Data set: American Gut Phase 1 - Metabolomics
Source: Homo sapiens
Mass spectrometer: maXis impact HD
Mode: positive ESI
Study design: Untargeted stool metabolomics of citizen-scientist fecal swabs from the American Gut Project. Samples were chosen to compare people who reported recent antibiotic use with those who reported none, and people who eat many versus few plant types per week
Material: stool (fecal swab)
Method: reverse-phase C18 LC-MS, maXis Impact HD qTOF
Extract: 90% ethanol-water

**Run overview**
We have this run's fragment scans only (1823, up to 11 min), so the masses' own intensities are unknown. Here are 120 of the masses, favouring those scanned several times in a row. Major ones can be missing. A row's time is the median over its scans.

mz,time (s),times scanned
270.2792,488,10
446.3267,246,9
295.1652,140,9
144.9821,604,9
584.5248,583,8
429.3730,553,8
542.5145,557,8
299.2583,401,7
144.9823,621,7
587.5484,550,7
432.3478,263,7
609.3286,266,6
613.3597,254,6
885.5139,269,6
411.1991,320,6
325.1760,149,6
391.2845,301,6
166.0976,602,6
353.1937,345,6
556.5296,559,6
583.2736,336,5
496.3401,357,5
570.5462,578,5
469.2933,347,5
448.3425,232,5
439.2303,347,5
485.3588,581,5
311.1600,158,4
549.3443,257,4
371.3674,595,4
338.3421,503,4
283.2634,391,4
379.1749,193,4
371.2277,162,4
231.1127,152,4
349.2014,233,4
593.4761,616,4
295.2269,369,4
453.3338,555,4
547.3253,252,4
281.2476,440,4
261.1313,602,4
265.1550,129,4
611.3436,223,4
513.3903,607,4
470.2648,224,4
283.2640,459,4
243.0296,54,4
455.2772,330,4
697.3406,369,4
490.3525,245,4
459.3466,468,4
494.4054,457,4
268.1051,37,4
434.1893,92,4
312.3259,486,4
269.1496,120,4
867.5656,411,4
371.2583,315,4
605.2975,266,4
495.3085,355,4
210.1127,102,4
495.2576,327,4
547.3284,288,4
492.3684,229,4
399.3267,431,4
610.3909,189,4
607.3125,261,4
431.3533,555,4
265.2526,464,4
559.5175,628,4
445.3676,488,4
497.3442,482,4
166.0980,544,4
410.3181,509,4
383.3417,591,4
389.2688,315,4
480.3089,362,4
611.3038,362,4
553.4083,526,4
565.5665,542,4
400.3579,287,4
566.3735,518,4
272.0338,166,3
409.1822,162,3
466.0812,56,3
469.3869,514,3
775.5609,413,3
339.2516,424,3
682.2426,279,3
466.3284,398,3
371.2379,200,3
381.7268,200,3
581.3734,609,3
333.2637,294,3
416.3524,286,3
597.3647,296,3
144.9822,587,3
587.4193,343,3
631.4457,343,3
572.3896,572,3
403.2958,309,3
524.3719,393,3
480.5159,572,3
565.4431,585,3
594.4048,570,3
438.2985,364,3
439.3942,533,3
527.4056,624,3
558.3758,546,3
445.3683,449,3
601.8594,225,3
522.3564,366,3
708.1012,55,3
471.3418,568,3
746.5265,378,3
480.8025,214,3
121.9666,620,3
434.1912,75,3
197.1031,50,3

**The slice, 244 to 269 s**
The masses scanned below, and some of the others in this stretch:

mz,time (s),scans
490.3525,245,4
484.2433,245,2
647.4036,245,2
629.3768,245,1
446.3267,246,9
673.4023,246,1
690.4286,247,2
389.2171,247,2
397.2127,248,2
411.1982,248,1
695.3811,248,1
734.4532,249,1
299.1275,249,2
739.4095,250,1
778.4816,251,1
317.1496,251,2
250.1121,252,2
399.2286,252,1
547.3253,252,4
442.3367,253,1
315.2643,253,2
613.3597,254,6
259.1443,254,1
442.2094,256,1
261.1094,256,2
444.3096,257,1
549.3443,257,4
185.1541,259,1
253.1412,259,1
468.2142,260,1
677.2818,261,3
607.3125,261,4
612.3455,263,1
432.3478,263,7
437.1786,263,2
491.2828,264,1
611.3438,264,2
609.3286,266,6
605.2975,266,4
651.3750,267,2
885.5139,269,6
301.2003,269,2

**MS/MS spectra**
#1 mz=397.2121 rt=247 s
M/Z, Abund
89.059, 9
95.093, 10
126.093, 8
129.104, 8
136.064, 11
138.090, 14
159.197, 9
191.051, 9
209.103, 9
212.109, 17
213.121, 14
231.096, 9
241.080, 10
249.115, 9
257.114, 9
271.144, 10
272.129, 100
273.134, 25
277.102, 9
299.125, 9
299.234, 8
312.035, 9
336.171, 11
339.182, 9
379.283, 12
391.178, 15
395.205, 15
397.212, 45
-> Likely formula C23H28N2O4 ([M+H]+, ion C23H29N2O4+).

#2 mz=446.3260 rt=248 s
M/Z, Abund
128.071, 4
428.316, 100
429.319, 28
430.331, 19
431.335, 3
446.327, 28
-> Ion formula C27H44NO4+; adduct and structure open. Likely class: Steroids and steroid derivatives.
Assigned peaks:
  128.071: C6H10NO2+
  428.316: C27H42NO3+ loss of H2O
  446.327: C27H44NO4+ precursor

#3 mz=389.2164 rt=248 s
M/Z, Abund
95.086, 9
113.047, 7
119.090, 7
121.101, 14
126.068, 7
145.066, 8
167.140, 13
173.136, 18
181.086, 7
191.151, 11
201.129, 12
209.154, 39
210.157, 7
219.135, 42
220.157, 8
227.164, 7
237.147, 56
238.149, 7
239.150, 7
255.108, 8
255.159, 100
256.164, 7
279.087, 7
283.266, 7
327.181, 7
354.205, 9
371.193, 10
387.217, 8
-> Mass differences fit C6H12O6 to 209.154. By mass alone: 121.101 C9H13+, 95.086 C7H11+.

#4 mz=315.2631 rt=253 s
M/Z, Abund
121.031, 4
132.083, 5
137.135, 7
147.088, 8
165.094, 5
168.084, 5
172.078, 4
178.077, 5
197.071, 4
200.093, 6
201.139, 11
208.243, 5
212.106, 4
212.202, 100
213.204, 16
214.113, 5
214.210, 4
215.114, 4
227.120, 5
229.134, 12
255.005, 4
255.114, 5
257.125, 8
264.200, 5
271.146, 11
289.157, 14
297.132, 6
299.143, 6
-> Best ion formula, uncertain: C17H35N2O3+. A better scan would help confirm this.

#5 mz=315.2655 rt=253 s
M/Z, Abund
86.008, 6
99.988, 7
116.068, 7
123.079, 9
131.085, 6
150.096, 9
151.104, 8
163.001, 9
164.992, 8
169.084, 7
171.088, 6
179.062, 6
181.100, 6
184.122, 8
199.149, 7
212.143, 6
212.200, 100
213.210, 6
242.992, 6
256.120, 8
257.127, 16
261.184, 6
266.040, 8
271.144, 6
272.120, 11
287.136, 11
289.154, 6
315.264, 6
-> Best ion formula, uncertain: C17H35N2O3+. A better scan would help confirm this.

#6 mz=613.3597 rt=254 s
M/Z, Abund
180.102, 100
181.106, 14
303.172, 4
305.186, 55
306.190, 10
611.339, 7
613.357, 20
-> Likely formula C33H48N4O7 ([M+H]+, ion C33H49N4O7+).
Assigned peaks:
  180.102: C10H14NO2+
  303.172: C17H23N2O3+
  305.186: C17H25N2O3+
  613.357: C33H49N4O7+ precursor

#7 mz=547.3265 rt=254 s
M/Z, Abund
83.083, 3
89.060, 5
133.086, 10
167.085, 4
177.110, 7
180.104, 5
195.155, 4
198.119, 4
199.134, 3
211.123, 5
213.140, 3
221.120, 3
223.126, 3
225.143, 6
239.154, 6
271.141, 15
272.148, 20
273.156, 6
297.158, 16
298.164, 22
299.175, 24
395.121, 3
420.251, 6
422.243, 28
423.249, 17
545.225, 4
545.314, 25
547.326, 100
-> Likely formula C32H42N4O4 ([M+H]+, ion C32H43N4O4+). A better scan would help confirm this.
Assigned peaks:
  167.085: C13H11+
  199.134: C11H19O3+
  211.123: C14H15N2+
  221.120: C16H15N+•
  239.154: C16H19N2+
  272.148: C11H20N4O4+•
  273.156: C11H21N4O4+
  298.164: C13H22N4O4+•
  299.175: C18H23N2O2+
  420.251: C25H32N4O2+•
  422.243: C25H32N3O3+
  547.326: C32H43N4O4+ precursor

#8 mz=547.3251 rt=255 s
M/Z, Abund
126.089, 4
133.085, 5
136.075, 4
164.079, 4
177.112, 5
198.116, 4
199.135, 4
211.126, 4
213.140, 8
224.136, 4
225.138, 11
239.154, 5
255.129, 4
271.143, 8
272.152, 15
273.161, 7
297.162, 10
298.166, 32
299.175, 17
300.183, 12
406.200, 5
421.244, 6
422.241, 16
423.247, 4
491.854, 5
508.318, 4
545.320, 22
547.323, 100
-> No annotation.

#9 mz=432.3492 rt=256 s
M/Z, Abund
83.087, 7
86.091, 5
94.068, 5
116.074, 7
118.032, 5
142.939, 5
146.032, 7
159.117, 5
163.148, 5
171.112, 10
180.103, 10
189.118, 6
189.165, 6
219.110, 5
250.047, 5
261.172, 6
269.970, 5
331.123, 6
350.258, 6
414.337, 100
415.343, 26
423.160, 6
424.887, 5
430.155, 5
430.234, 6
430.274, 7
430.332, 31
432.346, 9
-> Best ion formula, uncertain: C27H46NO3+. A better scan would help confirm this.
Assigned peaks:
  159.117: C12H15+
  163.148: C12H19+
  189.165: C14H21+
  414.337: C27H44NO2+ loss of H2O
  415.343: C27H45NO2+•
  432.346: C27H46NO3+ precursor

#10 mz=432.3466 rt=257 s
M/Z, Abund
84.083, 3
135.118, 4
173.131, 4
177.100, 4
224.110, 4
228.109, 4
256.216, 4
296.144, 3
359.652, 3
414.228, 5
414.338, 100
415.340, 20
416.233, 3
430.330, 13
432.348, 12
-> Best ion formula, uncertain: C27H46NO3+.
Assigned peaks:
  135.118: C10H15+
  414.338: C27H44NO2+ loss of H2O
  432.348: C27H46NO3+ precursor

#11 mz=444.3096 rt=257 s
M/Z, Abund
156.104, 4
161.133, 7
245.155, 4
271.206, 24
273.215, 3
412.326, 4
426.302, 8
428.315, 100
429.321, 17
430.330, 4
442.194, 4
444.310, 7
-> Formula candidates: C27H42NO4+ 0.74. Under C27H42NO4+: fragment formulas: 426.302 C27H40NO3+, 271.206 C19H27O+, 161.133 C12H17+.

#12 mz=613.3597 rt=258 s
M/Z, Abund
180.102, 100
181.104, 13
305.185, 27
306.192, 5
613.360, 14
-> Best ion formula, uncertain: C33H49N4O7+.
Assigned peaks:
  180.102: C10H14NO2+
  305.185: C17H25N2O3+
  613.360: C33H49N4O7+ precursor

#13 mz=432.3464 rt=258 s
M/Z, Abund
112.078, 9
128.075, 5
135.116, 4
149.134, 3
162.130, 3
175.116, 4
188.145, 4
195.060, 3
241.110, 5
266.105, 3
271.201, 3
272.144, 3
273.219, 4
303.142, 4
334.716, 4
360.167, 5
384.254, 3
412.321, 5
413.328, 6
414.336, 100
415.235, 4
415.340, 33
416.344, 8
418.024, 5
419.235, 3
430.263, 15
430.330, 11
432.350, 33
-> Best ion formula, uncertain: C27H46NO3+.
Assigned peaks:
  414.336: C27H44NO2+ loss of H2O
  432.350: C27H46NO3+ precursor

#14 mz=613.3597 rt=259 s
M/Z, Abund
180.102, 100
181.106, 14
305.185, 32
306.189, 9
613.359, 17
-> Best ion formula, uncertain: C33H49N4O7+.
Assigned peaks:
  180.102: C10H14NO2+
  305.185: C17H25N2O3+
  613.359: C33H49N4O7+ precursor

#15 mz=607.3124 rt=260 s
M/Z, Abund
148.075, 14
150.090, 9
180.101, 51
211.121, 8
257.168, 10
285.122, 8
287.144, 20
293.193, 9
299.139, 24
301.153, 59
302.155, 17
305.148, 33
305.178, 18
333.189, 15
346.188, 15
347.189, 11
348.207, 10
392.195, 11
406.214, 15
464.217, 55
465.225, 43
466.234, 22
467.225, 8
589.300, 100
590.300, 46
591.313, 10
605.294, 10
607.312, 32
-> Likely formula C33H42N4O7 ([M+H]+, ion C33H43N4O7+).
Assigned peaks:
  148.075: C9H10NO+
  180.101: C8H12N4O+•
  287.144: C21H19O+
  299.139: C17H19N2O3+
  301.153: C14H23NO6+•
  305.178: C21H23NO+•
  346.188: C19H26N2O4+•
  347.189: C23H25NO2+•
  348.207: C22H26N3O+
  392.195: C20H28N2O6+•
  406.214: C24H28N3O3+
  465.225: C26H31N3O5+•
  466.234: C26H32N3O5+
  607.312: C33H43N4O7+ precursor

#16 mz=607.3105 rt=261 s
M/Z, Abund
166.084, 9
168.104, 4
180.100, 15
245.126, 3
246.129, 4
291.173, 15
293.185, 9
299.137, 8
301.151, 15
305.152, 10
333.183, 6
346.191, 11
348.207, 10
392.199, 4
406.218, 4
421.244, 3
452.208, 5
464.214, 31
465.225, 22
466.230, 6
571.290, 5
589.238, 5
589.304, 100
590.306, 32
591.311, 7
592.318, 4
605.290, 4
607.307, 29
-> Likely formula C33H42N4O7 ([M+H]+, ion C33H43N4O7+).
Assigned peaks:
  246.129: C18H16N+
  291.173: C19H21N3+•
  301.151: C12H21N4O5+
  346.191: C22H24N3O+
  348.207: C22H26N3O+
  452.208: C26H30NO6+
  465.225: C26H31N3O5+•
  571.290: C33H39N4O5+ loss of 2 H2O
  589.304: C33H41N4O6+ loss of H2O
  607.307: C33H43N4O7+ precursor

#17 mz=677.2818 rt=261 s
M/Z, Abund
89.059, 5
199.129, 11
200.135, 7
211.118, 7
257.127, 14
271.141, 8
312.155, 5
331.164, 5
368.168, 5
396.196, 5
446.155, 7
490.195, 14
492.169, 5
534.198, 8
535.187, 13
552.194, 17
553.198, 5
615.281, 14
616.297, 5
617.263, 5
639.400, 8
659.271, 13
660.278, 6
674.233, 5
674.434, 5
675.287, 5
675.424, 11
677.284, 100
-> Mass differences fit H2O to 659.271. By mass alone: 89.059 C4H9O2+.

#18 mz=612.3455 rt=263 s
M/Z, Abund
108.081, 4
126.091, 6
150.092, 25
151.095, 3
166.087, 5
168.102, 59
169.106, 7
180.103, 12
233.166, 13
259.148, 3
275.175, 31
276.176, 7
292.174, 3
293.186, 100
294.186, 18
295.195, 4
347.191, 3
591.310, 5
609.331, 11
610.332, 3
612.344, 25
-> By mass alone: 150.092 C9H12NO+, 126.091 C7H12NO+.

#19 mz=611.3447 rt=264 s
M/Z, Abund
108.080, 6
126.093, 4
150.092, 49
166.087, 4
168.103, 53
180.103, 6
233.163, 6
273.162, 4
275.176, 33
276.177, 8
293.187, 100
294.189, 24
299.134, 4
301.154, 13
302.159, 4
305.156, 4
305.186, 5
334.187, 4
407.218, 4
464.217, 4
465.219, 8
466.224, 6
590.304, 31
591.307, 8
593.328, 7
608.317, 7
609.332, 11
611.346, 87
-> Likely formula C33H46N4O7 ([M+H]+, ion C33H47N4O7+).
Assigned peaks:
  108.080: C7H10N+
  150.092: C9H12NO+
  168.103: C9H14NO2+
  275.176: C16H23N2O2+
  293.187: C16H25N2O3+
  301.154: C17H21N2O3+
  305.186: C17H25N2O3+
  465.219: C30H29N2O3+
  466.224: C27H32NO6+
  611.346: C33H47N4O7+ precursor

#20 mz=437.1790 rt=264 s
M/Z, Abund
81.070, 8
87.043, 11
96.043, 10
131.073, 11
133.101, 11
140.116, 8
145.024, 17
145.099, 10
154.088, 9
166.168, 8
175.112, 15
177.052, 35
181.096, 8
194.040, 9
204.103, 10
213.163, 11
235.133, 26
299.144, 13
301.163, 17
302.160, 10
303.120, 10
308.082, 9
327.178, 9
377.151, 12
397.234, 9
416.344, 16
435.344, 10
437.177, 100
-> Best ion formula, uncertain: C20H30NaO9+. A better scan would help confirm this.

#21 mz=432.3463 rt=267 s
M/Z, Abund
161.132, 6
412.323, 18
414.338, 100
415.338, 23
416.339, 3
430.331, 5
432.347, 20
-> Ion formula C27H46NO3+; adduct and structure open. A better scan would help confirm this.
Assigned peaks:
  161.132: C12H17+
  414.338: C27H44NO2+ loss of H2O
  432.347: C27H46NO3+ precursor

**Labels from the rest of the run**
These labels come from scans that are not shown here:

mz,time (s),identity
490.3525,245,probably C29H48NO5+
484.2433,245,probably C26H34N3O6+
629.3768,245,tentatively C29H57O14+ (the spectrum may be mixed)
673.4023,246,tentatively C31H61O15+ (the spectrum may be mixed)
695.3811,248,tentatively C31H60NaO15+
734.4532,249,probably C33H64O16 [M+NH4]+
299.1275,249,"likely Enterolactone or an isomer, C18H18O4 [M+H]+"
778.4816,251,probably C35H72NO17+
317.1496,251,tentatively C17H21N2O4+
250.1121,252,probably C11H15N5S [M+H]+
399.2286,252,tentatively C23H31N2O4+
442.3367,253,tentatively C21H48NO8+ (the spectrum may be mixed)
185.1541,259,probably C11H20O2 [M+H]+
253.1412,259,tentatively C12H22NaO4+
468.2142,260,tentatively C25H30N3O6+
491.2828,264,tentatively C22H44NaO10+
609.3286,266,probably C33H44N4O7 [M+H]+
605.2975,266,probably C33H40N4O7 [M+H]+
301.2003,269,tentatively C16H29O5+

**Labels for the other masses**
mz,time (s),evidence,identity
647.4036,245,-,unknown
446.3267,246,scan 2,C27H44NO4+
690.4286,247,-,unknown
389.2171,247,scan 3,unknown
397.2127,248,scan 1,probably C23H28N2O4 [M+H]+
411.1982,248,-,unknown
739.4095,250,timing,probably [M+Na]+ of the molecule that gives 734.4532 (C33H64O16)
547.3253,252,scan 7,probably C32H42N4O4 [M+H]+
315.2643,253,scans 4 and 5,tentatively C17H35N2O3+
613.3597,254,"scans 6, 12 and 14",probably C33H48N4O7 [M+H]+
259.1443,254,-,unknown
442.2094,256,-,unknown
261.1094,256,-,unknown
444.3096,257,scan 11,unknown
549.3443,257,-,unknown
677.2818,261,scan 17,unknown
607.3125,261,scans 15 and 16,probably C33H42N4O7 [M+H]+
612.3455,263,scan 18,unknown
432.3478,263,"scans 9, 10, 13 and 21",tentatively C27H46NO3+
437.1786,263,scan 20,tentatively C20H30NaO9+
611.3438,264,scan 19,probably C33H46N4O7 [M+H]+
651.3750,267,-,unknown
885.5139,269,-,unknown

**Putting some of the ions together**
- At 249 s, 2 masses probably come from one molecule, C33H64O16: 734.4532 [M+NH4]+ and 739.4095 [M+Na]+.